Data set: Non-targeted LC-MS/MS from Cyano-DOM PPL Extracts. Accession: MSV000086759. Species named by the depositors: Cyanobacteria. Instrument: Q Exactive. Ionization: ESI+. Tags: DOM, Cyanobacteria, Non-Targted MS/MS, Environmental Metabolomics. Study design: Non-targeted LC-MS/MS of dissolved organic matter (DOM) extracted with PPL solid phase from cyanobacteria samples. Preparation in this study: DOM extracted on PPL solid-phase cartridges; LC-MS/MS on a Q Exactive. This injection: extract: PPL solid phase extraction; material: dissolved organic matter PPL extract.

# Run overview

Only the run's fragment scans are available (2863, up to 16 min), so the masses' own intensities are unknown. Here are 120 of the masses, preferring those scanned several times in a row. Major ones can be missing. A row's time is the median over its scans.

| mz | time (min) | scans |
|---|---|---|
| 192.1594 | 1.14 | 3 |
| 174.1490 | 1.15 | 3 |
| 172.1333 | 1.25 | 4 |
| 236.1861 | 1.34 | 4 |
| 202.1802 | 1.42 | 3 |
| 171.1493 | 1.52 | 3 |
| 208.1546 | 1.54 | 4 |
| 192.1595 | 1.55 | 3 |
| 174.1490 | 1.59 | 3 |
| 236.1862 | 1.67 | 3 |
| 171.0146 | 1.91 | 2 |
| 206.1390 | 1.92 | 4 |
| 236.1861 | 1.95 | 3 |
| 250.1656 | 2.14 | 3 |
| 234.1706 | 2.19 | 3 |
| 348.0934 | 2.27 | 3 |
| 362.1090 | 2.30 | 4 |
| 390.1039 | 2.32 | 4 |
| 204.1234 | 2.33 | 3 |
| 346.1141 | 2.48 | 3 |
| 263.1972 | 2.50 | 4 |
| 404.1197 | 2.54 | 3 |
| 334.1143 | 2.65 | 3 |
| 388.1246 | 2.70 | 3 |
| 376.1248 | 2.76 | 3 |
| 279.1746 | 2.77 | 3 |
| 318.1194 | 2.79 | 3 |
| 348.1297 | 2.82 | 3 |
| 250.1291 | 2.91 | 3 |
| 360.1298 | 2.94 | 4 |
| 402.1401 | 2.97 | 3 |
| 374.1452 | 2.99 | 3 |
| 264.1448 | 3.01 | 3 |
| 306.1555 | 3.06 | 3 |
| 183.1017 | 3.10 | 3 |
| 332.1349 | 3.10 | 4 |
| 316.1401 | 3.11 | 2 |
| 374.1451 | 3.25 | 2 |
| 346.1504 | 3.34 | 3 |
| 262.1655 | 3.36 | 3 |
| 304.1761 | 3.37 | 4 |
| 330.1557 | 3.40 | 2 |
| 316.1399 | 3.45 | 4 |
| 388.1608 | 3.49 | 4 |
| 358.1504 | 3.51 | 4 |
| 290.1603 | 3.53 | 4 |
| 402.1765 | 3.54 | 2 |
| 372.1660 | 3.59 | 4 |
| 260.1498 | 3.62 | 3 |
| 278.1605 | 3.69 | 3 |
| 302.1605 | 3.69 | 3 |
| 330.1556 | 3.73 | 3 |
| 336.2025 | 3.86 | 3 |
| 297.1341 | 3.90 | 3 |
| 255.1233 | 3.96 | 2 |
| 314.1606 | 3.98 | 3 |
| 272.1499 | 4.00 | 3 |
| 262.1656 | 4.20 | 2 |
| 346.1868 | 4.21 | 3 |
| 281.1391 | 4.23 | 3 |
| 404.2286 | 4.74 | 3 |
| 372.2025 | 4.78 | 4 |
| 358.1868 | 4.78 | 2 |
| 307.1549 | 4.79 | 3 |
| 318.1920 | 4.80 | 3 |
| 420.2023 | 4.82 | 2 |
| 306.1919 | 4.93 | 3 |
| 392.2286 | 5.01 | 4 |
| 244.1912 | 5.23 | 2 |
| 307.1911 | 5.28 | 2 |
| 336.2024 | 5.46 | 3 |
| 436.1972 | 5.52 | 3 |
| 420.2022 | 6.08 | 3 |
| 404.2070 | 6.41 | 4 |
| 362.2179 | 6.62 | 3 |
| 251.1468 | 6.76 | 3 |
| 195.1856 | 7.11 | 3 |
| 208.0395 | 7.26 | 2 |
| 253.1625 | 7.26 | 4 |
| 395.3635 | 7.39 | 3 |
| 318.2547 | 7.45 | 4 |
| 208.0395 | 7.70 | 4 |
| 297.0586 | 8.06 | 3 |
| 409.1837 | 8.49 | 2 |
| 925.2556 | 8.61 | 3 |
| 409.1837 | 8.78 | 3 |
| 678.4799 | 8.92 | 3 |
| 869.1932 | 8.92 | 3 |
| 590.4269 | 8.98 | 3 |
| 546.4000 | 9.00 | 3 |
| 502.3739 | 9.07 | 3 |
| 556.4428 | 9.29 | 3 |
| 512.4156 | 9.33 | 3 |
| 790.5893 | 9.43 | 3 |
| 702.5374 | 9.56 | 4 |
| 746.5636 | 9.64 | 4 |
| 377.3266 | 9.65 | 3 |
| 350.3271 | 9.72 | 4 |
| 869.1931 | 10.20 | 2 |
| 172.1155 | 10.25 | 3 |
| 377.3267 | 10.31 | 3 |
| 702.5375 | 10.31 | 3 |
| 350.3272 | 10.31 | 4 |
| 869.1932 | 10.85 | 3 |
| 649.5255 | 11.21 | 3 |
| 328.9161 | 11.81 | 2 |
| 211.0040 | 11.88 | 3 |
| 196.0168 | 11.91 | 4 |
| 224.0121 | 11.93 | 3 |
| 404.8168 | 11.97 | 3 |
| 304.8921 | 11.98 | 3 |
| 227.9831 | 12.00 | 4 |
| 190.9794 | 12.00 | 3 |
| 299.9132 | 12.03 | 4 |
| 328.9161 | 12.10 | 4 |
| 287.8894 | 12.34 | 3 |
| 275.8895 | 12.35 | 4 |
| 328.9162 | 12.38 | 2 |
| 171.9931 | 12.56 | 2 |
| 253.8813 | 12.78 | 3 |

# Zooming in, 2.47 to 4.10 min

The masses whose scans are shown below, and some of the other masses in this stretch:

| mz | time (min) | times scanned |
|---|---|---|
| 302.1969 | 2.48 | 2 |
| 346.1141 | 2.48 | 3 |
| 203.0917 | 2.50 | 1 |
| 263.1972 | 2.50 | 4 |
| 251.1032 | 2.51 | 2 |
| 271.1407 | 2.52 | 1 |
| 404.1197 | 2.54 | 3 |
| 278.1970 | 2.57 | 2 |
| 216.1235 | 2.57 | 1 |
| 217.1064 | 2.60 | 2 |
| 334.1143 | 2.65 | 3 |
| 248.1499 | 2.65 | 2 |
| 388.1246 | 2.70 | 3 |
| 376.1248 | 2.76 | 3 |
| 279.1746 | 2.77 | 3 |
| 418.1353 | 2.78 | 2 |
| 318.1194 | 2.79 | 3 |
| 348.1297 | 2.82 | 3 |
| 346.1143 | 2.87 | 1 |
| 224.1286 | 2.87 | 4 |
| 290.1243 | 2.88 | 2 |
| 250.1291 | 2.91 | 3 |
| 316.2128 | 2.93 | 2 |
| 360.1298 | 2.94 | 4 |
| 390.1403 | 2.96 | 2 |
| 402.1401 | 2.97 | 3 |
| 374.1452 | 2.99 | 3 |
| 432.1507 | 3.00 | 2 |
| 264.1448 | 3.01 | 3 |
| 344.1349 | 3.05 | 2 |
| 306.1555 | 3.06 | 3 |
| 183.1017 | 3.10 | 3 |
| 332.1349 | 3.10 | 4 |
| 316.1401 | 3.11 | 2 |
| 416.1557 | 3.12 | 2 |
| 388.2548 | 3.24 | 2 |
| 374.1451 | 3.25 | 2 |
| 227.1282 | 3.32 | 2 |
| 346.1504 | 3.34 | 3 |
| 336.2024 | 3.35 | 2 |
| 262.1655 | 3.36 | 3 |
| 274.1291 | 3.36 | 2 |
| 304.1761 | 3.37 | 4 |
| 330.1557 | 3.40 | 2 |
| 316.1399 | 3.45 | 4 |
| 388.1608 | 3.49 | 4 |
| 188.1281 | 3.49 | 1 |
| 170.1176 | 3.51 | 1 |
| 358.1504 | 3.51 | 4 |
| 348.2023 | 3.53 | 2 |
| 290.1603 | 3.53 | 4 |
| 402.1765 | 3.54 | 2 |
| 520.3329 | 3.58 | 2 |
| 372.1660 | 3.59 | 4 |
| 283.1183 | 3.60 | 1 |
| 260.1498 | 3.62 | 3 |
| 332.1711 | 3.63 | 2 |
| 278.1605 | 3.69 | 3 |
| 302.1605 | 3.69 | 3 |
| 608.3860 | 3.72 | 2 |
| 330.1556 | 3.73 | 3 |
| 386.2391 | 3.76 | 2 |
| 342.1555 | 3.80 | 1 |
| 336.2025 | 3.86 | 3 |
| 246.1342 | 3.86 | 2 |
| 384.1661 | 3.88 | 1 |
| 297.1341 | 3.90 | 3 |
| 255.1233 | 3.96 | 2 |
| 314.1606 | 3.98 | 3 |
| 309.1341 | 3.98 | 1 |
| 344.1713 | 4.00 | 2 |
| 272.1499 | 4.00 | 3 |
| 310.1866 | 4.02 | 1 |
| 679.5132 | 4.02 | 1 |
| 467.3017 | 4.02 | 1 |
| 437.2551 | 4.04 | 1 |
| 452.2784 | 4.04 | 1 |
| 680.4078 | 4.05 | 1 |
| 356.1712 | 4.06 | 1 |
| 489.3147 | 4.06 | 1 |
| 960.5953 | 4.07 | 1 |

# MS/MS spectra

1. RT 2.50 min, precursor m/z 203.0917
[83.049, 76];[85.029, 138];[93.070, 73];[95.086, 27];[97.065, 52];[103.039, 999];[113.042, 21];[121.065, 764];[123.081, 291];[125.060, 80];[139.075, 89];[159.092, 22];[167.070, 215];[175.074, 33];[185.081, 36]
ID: The ion is C9H15O5+. This scan alone may not settle the call.
Fragment ions: 167.070 C9H11O3+ (loss of 2 H2O) | 139.075 C8H11O2+ (loss of CH2O2 + H2O) | 125.060 C7H9O2+ (loss of C2H6O3) | 123.081 C8H11O+ (loss of CH4O4) | 121.065 C8H9O+ | 103.039 C4H7O3+ | 97.065 C6H9O+ | 93.070 C7H9+ | 85.029 C4H5O2+ | 83.049 C5H7O+

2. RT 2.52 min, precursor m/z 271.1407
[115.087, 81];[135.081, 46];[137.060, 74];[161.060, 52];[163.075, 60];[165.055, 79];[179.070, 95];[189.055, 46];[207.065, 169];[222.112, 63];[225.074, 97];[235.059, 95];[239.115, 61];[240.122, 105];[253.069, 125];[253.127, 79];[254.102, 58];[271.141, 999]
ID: Ion C11H19N4O4+, likely [M+H]+ of C11H18N4O4; structure open. This scan alone may not settle the call.
Fragment ions: 271.141 precursor | 240.122 C10H16N4O3+• | 239.115 C10H15N4O3+ (loss of CH4O) | 225.074 C9H11N3O4+• | 222.112 C10H14N4O2+• | 207.065 C9H9N3O3+• | 189.055 C9H7N3O2+• | 165.055 C9H9O3+ | 137.060 C8H9O2+ | 135.081 C9H11O+ | 115.087 C5H11N2O+

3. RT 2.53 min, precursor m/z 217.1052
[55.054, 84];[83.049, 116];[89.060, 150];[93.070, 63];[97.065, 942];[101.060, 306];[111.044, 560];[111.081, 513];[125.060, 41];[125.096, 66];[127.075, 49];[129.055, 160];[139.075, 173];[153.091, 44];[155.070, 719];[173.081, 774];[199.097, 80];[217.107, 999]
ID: Best ion formula, uncertain: C9H14N4NaO+. This spectrum alone may not be enough to confirm it.
Candidates for C9H14N4O [M+Na]+, with the chance of each: Azimexon, CC(C)(N1CC1C#N)N1CC1C(N)=O (0.42) | not listed (0.58)
Fragment ions: 217.107 precursor | 199.097 C9H12N4Na+ (loss of H2O) | 173.081 C7H10N4Na+ (loss of C2H4O) | 129.055 C7H8NNa+• | 111.081 C7H11O+ | 97.065 C6H9O+ | 93.070 C7H9+ | 83.049 C5H7O+ | 55.054 C4H7+

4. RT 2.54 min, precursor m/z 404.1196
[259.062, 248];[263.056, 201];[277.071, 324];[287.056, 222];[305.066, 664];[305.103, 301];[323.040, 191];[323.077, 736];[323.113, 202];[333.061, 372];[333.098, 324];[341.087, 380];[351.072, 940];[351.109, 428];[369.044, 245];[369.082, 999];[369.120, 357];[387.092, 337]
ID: Likely metal adduct ion.

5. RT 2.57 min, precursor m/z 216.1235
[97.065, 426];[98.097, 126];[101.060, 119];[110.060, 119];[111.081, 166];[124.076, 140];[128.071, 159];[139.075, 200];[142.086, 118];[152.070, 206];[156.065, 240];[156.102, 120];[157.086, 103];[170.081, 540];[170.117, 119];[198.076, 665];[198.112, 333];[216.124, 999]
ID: Ion C10H18NO4+, likely [M+H]+ of C10H17NO4; structure open.
Fragment ions: 216.124 precursor | 198.112 C10H16NO3+ (loss of H2O) | 170.117 C9H16NO2+ (loss of CH2O2) | 170.081 C8H12NO3+ (loss of C2H6O) | 157.086 C8H13O3+ (loss of C2H5NO) | 156.102 C8H14NO2+ (loss of C2H4O2) | 156.065 C7H10NO3+ (loss of C3H8O) | 152.070 C8H10NO2+ | 142.086 C7H12NO2+ (loss of C3H6O2) | 139.075 C8H11O2+ (loss of C2H7NO2) | 128.071 C6H10NO2+ (loss of C4H8O2) | 124.076 C7H10NO+ (loss of C3H8O3) | 111.081 C7H11O+ | 110.060 C6H8NO+ | 101.060 C5H9O2+ | 98.097 C6H12N+ | 97.065 C6H9O+

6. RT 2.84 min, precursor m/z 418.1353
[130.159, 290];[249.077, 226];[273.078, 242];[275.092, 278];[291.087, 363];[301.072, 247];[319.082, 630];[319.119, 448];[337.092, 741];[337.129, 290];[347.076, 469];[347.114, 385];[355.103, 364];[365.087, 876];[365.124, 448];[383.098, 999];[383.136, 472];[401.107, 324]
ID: Best ion formula, uncertain: C17H24NO11+.
Fragment ions: 401.107 C17H21O11+ (loss of NH3) | 383.098 C17H19O10+ (loss of H2O + NH3) | 365.087 C17H17O9+ (loss of 2 H2O + NH3) | 355.103 C16H19O9+ (loss of CH5NO2) | 347.076 C17H15O8+ | 337.092 C16H17O8+ | 319.082 C16H15O7+ | 301.072 C16H13O6+ | 291.087 C15H15O6+ | 275.092 C15H15O5+ | 249.077 C13H13O5+

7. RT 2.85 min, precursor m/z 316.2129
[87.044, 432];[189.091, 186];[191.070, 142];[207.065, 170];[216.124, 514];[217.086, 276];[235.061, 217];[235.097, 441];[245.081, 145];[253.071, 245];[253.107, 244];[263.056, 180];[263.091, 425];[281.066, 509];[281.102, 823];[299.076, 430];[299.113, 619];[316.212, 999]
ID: Best ion formula, uncertain: C16H30NO5+. This scan alone may not settle the call. Some main peaks are unassigned, so the spectrum may be mixed.

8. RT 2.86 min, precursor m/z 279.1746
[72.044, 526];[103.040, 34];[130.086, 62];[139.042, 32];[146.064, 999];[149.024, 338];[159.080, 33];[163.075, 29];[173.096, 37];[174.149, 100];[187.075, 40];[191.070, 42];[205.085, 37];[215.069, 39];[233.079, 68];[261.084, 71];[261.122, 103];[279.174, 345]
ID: Low-mass fragments fit 72.044 C3H6NO+. Tentative formulas, best first: C12H27N2O3S+, score 0.25.

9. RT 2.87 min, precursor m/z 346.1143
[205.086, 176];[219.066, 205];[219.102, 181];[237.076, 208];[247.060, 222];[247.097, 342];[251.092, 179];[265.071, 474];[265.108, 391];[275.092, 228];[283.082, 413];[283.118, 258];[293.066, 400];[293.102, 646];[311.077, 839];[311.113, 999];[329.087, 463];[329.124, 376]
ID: Ion C14H20NO9+, likely [M+NH4]+ of C14H16O9; structure open.
Fragment ions: 329.087 C14H17O9+ (loss of NH3) | 311.077 C14H15O8+ (loss of H2O + NH3) | 293.066 C14H13O7+ (loss of 2 H2O + NH3) | 283.082 C13H15O7+ (loss of CH5NO2) | 265.071 C13H13O6+ | 251.092 C13H15O5+ (loss of CH5NO4) | 247.060 C13H11O5+ | 237.076 C12H13O5+ | 219.102 C13H15O3+ | 219.066 C12H11O4+ | 205.086 C12H13O3+

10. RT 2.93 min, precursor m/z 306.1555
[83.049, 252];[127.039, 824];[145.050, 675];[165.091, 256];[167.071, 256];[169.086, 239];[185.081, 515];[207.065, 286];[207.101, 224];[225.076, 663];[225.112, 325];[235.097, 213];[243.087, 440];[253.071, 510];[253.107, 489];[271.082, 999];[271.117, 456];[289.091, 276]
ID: Ion C13H24NO7+, likely [M+NH4]+ of C13H20O7; structure open.
Fragment ions: 271.117 C13H19O6+ (loss of H2O + NH3) | 253.107 C13H17O5+ (loss of 2 H2O + NH3) | 243.087 C11H15O6+ | 235.097 C13H15O4+ | 225.112 C12H17O4+ | 225.076 C11H13O5+ | 207.101 C12H15O3+ | 207.065 C11H11O4+ | 185.081 C9H13O4+ | 169.086 C9H13O3+ | 167.071 C9H11O3+ | 165.091 C10H13O2+ | 145.050 C6H9O4+ | 127.039 C6H7O3+ | 83.049 C5H7O+

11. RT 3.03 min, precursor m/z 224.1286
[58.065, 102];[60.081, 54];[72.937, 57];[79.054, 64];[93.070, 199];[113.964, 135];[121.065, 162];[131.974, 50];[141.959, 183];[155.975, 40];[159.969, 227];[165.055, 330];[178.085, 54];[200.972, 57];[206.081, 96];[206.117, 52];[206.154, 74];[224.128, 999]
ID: The ion is C12H18NO3+.

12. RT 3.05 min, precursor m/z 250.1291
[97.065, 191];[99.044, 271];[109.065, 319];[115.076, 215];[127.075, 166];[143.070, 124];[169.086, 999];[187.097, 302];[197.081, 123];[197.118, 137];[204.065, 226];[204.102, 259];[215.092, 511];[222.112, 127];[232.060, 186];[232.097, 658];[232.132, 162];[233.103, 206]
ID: Ion C10H20NO6+, likely [M+NH4]+ of C10H16O6; structure open. This scan alone may not settle the call.
Fragment ions: 215.092 C10H15O5+ (loss of H2O + NH3) | 197.081 C10H13O4+ (loss of 2 H2O + NH3) | 187.097 C9H15O4+ (loss of CH5NO2) | 169.086 C9H13O3+ | 143.070 C7H11O3+ | 127.075 C7H11O2+ | 115.076 C6H11O2+ | 109.065 C7H9O+ | 99.044 C5H7O2+ | 97.065 C6H9O+

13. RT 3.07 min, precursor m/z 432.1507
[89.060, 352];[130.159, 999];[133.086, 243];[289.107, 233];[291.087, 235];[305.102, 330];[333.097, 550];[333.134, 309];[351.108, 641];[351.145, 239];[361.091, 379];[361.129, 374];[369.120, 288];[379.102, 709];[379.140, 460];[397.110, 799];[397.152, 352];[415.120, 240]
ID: Best ion formula, uncertain: C19H22N5O7+.
Fragment ions: 379.140 C17H21N3O7+• | 379.102 C19H15N4O5+ (loss of 2 H2O + NH3) | 369.120 C18H17N4O5+ (loss of CH5NO2) | 361.091 C16H15N3O7+• | 351.108 C18H15N4O4+ | 289.107 C16H17O5+ | 133.086 C6H13O3+ | 89.060 C4H9O2+

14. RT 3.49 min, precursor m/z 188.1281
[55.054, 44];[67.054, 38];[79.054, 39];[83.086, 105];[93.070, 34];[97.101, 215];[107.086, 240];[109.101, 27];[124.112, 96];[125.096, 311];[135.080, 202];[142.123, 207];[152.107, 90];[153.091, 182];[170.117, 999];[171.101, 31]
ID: [M+H]+ of C9H17NO3; best candidate, uncertain: 9-amino-9-oxononanoic acid, NC(=O)CCCCCCCC(=O)O. Class: Fatty Acyls.
Candidates for C9H17NO3 [M+H]+, with the chance of each: 9-amino-9-oxononanoic acid, NC(=O)CCCCCCCC(=O)O (0.53) | 8-amino-7-oxononanoic acid, CC(N)C(=O)CCCCCC(=O)O (0.07) | 8-amino-2-methyl-8-oxooctanoic acid, CC(CCCCCC(N)=O)C(=O)O (0.05) | not listed (0.35)
Fragment ions: 170.117 C9H16NO2+ (loss of H2O) | 153.091 C9H13O2+ (loss of H2O + NH3) | 152.107 C9H14NO+ (loss of 2 H2O) | 142.123 C8H16NO+ (loss of CH2O2) | 135.080 C9H11O+ (loss of 2 H2O + NH3) | 125.096 C8H13O+ (loss of CH5NO2) | 124.112 C8H14N+ (loss of CH2O2 + H2O) | 107.086 C8H11+ | 97.101 C7H13+ (loss of C2H5NO3) | 83.086 C6H11+ | 55.054 C4H7+

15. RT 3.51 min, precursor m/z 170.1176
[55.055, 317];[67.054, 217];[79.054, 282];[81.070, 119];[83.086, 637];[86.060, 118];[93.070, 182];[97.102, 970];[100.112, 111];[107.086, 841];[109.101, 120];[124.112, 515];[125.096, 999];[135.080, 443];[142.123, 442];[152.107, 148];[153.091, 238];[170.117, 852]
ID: Appears at about the same time as scan 14, and together they fit one molecule, C9H17NO3, as [M+H]+ there and [M+H-H2O]+ here. The ion is then C9H16NO2+.
Fragment ions: 170.117 precursor | 153.091 C9H13O2+ (loss of NH3) | 152.107 C9H14NO+ (loss of H2O) | 142.123 C8H16NO+ (loss of CO) | 135.080 C9H11O+ (loss of H2O + NH3) | 125.096 C8H13O+ (loss of CH3NO) | 124.112 C8H14N+ (loss of CH2O2) | 109.101 C8H13+ (loss of CH3NO2) | 107.086 C8H11+ (loss of CH5NO2) | 100.112 C6H14N+ (loss of C3H2O2) | 97.102 C7H13+ (loss of C2H3NO2) | 93.070 C7H9+ (loss of C2H7NO2) | 86.060 C4H8NO+ (loss of C5H8O) | 83.086 C6H11+ (loss of C3H5NO2) | 81.070 C6H9+ (loss of C3H7NO2) | 79.054 C6H7+ (loss of C3H9NO2) | 67.054 C5H7+ | 55.055 C4H7+

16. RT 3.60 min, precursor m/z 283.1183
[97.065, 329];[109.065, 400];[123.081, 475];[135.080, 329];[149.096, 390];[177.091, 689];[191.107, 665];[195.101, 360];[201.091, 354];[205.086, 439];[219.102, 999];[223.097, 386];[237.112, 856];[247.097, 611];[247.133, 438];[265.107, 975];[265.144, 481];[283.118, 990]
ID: Ion C14H19O6+, likely [M+H]+ of C14H18O6; structure open.
Candidates for C14H18O6 [M+H]+, with the chance of each: CC1CCC2C(=O)C(=O)OC3OC4(C)CCC1C32OO4 (0.41) | CC1C(=O)OC2OC3(C)CCC4CC(=O)CC1C42OO3 (0.03) | not listed (0.56)
Fragment ions: 283.118 precursor | 265.107 C14H17O5+ (loss of H2O) | 247.097 C14H15O4+ (loss of 2 H2O) | 237.112 C13H17O4+ (loss of CH2O2) | 223.097 C12H15O4+ (loss of C2H4O2) | 219.102 C13H15O3+ (loss of CH2O2 + H2O) | 205.086 C12H13O3+ (loss of C2H6O3) | 201.091 C13H13O2+ | 195.101 C11H15O3+ (loss of C3H4O3) | 191.107 C12H15O2+ (loss of C2H4O4) | 177.091 C11H13O2+ | 149.096 C10H13O+ | 135.080 C9H11O+ | 123.081 C8H11O+ | 109.065 C7H9O+ | 97.065 C6H9O+

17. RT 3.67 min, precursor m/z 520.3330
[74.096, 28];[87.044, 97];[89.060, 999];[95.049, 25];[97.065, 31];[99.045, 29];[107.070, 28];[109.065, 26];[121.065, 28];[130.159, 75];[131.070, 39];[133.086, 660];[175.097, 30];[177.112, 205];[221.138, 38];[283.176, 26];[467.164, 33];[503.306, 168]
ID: The ion is C22H50NO12+. Class: Organooxygen compounds.
Fragment ions: 503.306 C22H47O12+ (loss of NH3) | 177.112 C8H17O4+ | 133.086 C6H13O3+ | 89.060 C4H9O2+ | 87.044 C4H7O2+

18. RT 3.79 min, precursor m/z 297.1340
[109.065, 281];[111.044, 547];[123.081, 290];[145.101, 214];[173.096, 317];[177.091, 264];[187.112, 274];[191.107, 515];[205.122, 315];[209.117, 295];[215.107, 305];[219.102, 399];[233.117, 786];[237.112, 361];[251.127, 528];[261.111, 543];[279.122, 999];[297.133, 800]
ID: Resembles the [M+H-H2O]+ spectrum of artemisinin (CC1CCC2C(C)C(=O)OC3OC4(C)CCC1C32OO4, m/z 265.1434); the precursor differs by +O2. Ion formula C15H21O6+. The scaffold is a hypothesis.
Fragment ions: 297.133 precursor | 279.122 C15H19O5+ (loss of H2O) | 261.111 C15H17O4+ (loss of 2 H2O) | 251.127 C14H19O4+ (loss of CH2O2) | 237.112 C13H17O4+ (loss of C2H4O2) | 233.117 C14H17O3+ (loss of CH2O2 + H2O) | 219.102 C13H15O3+ (loss of C2H6O3) | 215.107 C14H15O2+ | 209.117 C12H17O3+ (loss of C3H4O3) | 205.122 C13H17O2+ (loss of C2H4O4) | 191.107 C12H15O2+ | 187.112 C13H15O+ | 177.091 C11H13O2+ | 173.096 C12H13O+ | 145.101 C11H13+ | 123.081 C8H11O+ | 109.065 C7H9O+

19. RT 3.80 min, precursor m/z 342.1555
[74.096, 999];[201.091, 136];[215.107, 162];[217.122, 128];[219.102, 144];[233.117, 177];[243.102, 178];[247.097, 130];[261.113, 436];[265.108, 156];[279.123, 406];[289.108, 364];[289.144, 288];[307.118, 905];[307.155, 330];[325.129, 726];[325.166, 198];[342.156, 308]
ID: The ion is C16H24NO7+.
Fragment ions: 342.156 precursor | 325.129 C16H21O7+ (loss of NH3) | 307.118 C16H19O6+ (loss of H2O + NH3) | 289.108 C16H17O5+ (loss of 2 H2O + NH3) | 279.123 C15H19O5+ (loss of CH5NO2) | 265.108 C14H17O5+ (loss of C2H7NO2) | 261.113 C15H17O4+ | 247.097 C14H15O4+ | 243.102 C15H15O3+ | 233.117 C14H17O3+ | 219.102 C13H15O3+ | 217.122 C14H17O2+ | 215.107 C14H15O2+ | 201.091 C13H13O2+

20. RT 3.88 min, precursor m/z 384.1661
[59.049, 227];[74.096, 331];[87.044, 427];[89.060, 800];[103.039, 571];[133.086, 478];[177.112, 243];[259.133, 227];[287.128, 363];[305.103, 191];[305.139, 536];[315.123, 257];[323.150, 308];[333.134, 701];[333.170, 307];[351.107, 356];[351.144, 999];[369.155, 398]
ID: Best ion formula, uncertain: C18H26NO8+.
Fragment ions: 323.150 C17H23O6+ (loss of CH3NO2) | 305.139 C17H21O5+ (loss of CH5NO3) | 305.103 C16H17O6+ | 287.128 C17H19O4+ | 259.133 C16H19O3+ | 177.112 C8H17O4+ | 133.086 C6H13O3+ | 103.039 C4H7O3+ | 89.060 C4H9O2+ | 87.044 C4H7O2+ | 59.049 C3H7O+

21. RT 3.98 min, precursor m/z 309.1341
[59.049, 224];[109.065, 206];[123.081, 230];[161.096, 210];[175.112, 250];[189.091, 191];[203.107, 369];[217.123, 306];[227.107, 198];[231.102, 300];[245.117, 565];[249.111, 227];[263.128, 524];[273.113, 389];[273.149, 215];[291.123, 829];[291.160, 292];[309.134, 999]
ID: Ion C16H21O6+, likely [M+H]+ of C16H20O6; structure open.
Fragment ions: 309.134 precursor | 291.123 C16H19O5+ (loss of H2O) | 273.113 C16H17O4+ (loss of 2 H2O) | 263.128 C15H19O4+ (loss of CH2O2) | 249.111 C14H17O4+ (loss of C2H4O2) | 245.117 C15H17O3+ (loss of CH2O2 + H2O) | 231.102 C14H15O3+ (loss of C2H6O3) | 227.107 C15H15O2+ | 217.123 C14H17O2+ (loss of C2H4O4) | 203.107 C13H15O2+ | 189.091 C12H13O2+ | 175.112 C12H15O+ | 161.096 C11H13O+ | 123.081 C8H11O+ | 109.065 C7H9O+ | 59.049 C3H7O+

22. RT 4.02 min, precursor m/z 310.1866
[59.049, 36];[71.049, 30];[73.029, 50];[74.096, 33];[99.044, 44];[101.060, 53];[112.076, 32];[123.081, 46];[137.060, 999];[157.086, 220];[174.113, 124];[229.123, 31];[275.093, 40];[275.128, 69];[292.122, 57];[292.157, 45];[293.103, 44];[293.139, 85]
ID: Ion C13H28NO7+, likely [M+NH4]+ of C13H24O7; structure open. This scan alone may not settle the call.
Fragment ions: 174.113 C8H16NO3+ | 157.086 C8H13O3+ | 137.060 C8H9O2+ | 123.081 C8H11O+ | 101.060 C5H9O2+ | 99.044 C5H7O2+ | 73.029 C3H5O2+

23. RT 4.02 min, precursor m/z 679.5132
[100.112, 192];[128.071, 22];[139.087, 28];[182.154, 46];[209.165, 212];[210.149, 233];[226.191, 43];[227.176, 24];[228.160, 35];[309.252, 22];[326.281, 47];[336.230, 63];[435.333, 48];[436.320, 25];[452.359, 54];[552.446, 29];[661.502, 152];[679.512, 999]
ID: [M+H]+ of C36H66N6O6; a weak lead is O=C1CCCCC(=O)NCCCCCCNC(=O)CCCCC(=O)NCCCCCCNC(=O)CCCCC(=O)NCCCCCCN1 or something close to it. Class: Lactams.
Candidates for C36H66N6O6 [M+H]+, with the chance of each: O=C1CCCCC(=O)NCCCCCCNC(=O)CCCCC(=O)NCCCCCCNC(=O)CCCCC(=O)NCCCCCCN1 (0.35) | not listed (0.65)
Fragment ions: 679.512 precursor | 661.502 C36H65N6O5+ (loss of H2O) | 552.446 C30H58N5O4+ | 452.359 C24H46N5O3+ | 436.320 C26H44O5+• | 435.333 C24H43N4O3+ | 336.230 C18H30N3O3+ | 326.281 C18H36N3O2+ | 228.160 C12H22NO3+ | 227.176 C12H23N2O2+ | 226.191 C12H24N3O+ | 210.149 C12H20NO2+ | 209.165 C12H21N2O+ | 182.154 C11H20NO+ | 139.087 C7H11N2O+ | 128.071 C6H10NO2+ | 100.112 C6H14N+

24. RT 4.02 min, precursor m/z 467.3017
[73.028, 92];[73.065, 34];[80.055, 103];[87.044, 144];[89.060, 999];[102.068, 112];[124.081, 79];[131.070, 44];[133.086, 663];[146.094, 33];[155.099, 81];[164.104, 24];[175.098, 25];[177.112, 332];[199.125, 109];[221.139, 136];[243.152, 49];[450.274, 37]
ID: Low-mass fragments fit 89.060 C4H9O2+, 87.044 C4H7O2+, 73.028 C3H5O2+. Often a marker: 89.060 (polyethylene glycol unit); isomers are possible.

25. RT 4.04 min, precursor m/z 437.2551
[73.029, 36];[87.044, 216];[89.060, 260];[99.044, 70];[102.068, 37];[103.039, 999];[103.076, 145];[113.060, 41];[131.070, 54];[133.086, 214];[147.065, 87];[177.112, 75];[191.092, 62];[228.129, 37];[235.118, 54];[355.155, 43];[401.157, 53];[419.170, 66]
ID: Low-mass fragments fit 103.076 C5H11O2+, 103.039 C4H7O3+, 99.044 C5H7O2+, 89.060 C4H9O2+, 87.044 C4H7O2+. Often a marker: 89.060 (polyethylene glycol unit); isomers are possible. Tentative formulas, best first: C24H37O7+, score 0.49.

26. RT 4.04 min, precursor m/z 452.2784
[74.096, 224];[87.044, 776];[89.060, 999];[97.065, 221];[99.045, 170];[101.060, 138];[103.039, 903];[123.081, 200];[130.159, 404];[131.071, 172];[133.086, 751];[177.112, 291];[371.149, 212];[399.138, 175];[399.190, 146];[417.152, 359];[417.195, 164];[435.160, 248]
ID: Low-mass fragments fit 131.071 C6H11O3+, 130.159 C8H20N+, 103.039 C4H7O3+, 101.060 C5H9O2+, 99.045 C5H7O2+, 97.065 C6H9O+, 89.060 C4H9O2+, 87.044 C4H7O2+, 74.096 C4H12N+. Often a marker: 89.060 (polyethylene glycol unit); isomers are possible. Tentative formulas, best first: C21H43NO7P+, score 0.31.

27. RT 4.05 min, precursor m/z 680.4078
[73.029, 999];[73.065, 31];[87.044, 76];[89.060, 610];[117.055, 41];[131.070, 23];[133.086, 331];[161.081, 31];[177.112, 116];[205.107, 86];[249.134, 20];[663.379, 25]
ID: Ion C29H62NO16+, likely [M+NH4]+ of C29H58O16; structure open.
Candidates for C29H58O16 [M+NH4]+, with the chance of each: O=COCCOCCOCCOCCOCCOCCOCCOCCOCCOCCOCCOCCOCCOCCO (in silico) (0.18) | O=C(O)CCOCCOCCOCCOCCOCCOCCOCCOCCOCCOCCOCCOCCOCCO (0.07) | COC(=O)COCCOCCOCCOCCOCCOCCOCCOCCOCCOCCOCCOCCOCCO (0.04) | not listed (0.71)
Fragment ions: 205.107 C9H17O5+ | 177.112 C8H17O4+ | 133.086 C6H13O3+ | 117.055 C5H9O3+ | 89.060 C4H9O2+ | 87.044 C4H7O2+ | 73.029 C3H5O2+

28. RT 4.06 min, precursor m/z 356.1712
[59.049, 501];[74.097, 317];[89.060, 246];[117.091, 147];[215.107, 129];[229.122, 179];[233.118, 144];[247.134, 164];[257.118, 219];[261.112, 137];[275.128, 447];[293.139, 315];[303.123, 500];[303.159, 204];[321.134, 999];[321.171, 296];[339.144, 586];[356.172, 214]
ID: The ion is C17H26NO7+.
Fragment ions: 356.172 precursor | 339.144 C17H23O7+ (loss of NH3) | 321.134 C17H21O6+ (loss of H2O + NH3) | 303.123 C17H19O5+ (loss of 2 H2O + NH3) | 293.139 C16H21O5+ (loss of CH5NO2) | 275.128 C16H19O4+ | 261.112 C15H17O4+ | 257.118 C16H17O3+ | 247.134 C15H19O3+ | 233.118 C14H17O3+ | 229.122 C15H17O2+ | 215.107 C14H15O2+ | 117.091 C6H13O2+ | 89.060 C4H9O2+ | 59.049 C3H7O+

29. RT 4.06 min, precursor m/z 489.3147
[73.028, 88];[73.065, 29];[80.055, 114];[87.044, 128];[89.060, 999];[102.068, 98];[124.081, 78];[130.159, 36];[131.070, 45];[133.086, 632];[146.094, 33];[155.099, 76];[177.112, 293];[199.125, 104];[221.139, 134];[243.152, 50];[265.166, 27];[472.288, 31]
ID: Low-mass fragments fit 89.060 C4H9O2+, 87.044 C4H7O2+, 73.028 C3H5O2+. Often a marker: 89.060 (polyethylene glycol unit); isomers are possible.

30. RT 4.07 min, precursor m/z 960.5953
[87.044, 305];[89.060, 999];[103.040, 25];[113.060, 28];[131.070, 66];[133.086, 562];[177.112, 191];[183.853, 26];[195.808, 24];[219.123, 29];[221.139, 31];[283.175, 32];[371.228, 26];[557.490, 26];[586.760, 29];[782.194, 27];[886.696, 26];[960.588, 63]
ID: [M+NH4]+ of C42H86O22, probably OCCOCCOCCOCCOCCOCCOCCOCCOCCOCCOCCOCCOCCOCCOCCOCCOCCOCCOCCOCCOCCO. Class: Organooxygen compounds.
Candidates for C42H86O22 [M+NH4]+, with the chance of each: OCCOCCOCCOCCOCCOCCOCCOCCOCCOCCOCCOCCOCCOCCOCCOCCOCCOCCOCCOCCOCCO (0.76) | not listed (0.24)
Fragment ions: 960.588 precursor | 177.112 C8H17O4+ (*CCOCCOCCOCCO) | 133.086 C6H13O3+ (*CCOCCOCCO) | 131.070 C6H11O3+ | 89.060 C4H9O2+ (*CCOCCO) | 87.044 C4H7O2+

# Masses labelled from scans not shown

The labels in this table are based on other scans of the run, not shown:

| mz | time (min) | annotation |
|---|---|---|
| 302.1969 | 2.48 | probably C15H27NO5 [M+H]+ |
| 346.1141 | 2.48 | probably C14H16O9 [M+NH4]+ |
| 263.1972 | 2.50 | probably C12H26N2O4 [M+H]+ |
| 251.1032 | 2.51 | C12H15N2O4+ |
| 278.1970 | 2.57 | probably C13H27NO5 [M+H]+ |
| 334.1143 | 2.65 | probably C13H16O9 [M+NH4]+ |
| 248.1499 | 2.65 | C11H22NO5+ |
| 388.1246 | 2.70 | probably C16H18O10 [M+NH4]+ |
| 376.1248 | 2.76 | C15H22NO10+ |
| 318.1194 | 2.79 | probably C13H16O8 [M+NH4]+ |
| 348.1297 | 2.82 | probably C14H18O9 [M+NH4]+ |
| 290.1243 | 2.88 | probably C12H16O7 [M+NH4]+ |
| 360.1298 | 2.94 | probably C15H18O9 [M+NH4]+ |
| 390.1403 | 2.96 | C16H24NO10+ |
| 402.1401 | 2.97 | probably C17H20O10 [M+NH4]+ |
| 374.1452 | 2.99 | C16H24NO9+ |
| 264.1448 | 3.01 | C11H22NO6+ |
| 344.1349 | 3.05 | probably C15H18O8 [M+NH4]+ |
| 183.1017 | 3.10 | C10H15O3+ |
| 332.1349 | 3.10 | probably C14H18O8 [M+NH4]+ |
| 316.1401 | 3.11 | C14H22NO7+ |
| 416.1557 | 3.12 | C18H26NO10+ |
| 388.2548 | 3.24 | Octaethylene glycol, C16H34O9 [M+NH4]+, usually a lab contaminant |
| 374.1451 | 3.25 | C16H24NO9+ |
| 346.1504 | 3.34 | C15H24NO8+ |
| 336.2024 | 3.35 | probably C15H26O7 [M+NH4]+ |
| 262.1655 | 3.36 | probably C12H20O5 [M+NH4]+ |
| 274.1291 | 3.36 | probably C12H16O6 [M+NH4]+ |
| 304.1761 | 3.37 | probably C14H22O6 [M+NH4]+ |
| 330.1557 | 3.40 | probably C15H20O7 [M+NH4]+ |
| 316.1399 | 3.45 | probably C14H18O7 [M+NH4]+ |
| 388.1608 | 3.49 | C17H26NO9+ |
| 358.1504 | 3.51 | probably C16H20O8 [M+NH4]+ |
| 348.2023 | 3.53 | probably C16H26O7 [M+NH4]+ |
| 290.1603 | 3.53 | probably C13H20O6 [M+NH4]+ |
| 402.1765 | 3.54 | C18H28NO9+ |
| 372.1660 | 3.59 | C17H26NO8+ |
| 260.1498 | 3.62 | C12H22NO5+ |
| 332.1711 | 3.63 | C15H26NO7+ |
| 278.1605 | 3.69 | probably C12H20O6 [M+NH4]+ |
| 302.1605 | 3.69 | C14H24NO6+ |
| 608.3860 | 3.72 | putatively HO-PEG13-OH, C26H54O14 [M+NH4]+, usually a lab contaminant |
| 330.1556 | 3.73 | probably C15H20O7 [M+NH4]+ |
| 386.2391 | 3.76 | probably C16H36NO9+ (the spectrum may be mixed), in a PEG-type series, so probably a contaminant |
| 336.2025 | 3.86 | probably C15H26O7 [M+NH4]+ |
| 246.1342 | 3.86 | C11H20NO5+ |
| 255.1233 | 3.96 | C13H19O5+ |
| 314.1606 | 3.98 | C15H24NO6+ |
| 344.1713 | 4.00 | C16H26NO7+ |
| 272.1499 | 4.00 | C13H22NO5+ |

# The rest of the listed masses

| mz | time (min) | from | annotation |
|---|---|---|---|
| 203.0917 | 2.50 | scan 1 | probably C9H15O5+ |
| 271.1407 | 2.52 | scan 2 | probably C11H18N4O4 [M+H]+ |
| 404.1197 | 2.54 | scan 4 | probably a metal adduct ion |
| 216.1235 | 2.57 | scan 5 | probably C10H17NO4 [M+H]+ |
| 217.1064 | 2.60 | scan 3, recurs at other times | tentatively C9H14N4NaO+ (perhaps background, or a peak's tail) |
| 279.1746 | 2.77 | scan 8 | unlabelled |
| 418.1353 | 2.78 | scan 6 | tentatively C17H24NO11+ |
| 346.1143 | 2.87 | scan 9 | probably C14H16O9 [M+NH4]+ |
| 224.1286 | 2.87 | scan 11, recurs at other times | probably C12H18NO3+ (perhaps background, or a peak's tail) |
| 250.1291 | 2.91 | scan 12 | probably C10H16O6 [M+NH4]+ |
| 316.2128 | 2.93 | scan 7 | tentatively C16H30NO5+ (the spectrum may be mixed) |
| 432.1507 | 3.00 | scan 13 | tentatively C19H22N5O7+ |
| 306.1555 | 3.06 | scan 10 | probably C13H20O7 [M+NH4]+ |
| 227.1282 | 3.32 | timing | probably [M+H-H2O]+ of the molecule that gives 262.1655 (C12H20O5) |
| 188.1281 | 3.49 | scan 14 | tentatively 9-amino-9-oxononanoic acid, C9H17NO3 [M+H]+ |
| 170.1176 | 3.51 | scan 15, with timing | probably [M+H-H2O]+ of the molecule that gives 188.1281 (tentatively 9-amino-9-oxononanoic acid) |
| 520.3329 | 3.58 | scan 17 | C22H50NO12+, in a PEG-type series, so probably a contaminant |
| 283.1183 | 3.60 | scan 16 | probably C14H18O6 [M+H]+ |
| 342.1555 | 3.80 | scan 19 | C16H24NO7+ |
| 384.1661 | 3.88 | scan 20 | tentatively C18H26NO8+ |
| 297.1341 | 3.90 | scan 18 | C15H21O6+ |
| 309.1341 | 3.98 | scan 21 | probably C16H20O6 [M+H]+ |
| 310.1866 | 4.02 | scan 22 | probably C13H24O7 [M+NH4]+ |
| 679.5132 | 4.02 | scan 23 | tentatively O=C1CCCCC(=O)NCCCCCCNC(=O)CCCCC(=O)NCCCCCCNC(=O)CCCCC(=O)NCCCCCCN1 or an isomer, C36H66N6O6 [M+H]+, usually a lab contaminant |
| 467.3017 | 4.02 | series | likely an ethoxylated polymer, one of a series 44.026 Da apart in neutral mass |
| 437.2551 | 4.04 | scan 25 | unlabelled |
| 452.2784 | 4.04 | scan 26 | unlabelled |
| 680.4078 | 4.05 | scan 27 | probably C29H58O16 [M+NH4]+ |
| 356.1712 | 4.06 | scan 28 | C17H26NO7+ |
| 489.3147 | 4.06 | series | likely an ethoxylated polymer, one of a series 44.026 Da apart in neutral mass |
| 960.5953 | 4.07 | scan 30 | likely OCCOCCOCCOCCOCCOCCOCCOCCOCCOCCOCCOCCOCCOCCOCCOCCOCCOCCOCCOCCOCCO, C42H86O22 [M+NH4]+, usually a lab contaminant |

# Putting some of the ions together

- At 3.36 min, 2 masses probably come from one molecule, C12H20O5: 262.1655 [M+NH4]+ and 227.1282 [M+H-H2O]+.
- At 3.49 min, 2 masses probably come from one molecule, tentatively 9-amino-9-oxononanoic acid (C9H17NO3): 188.1281 [M+H]+ and 170.1176 [M+H-H2O]+.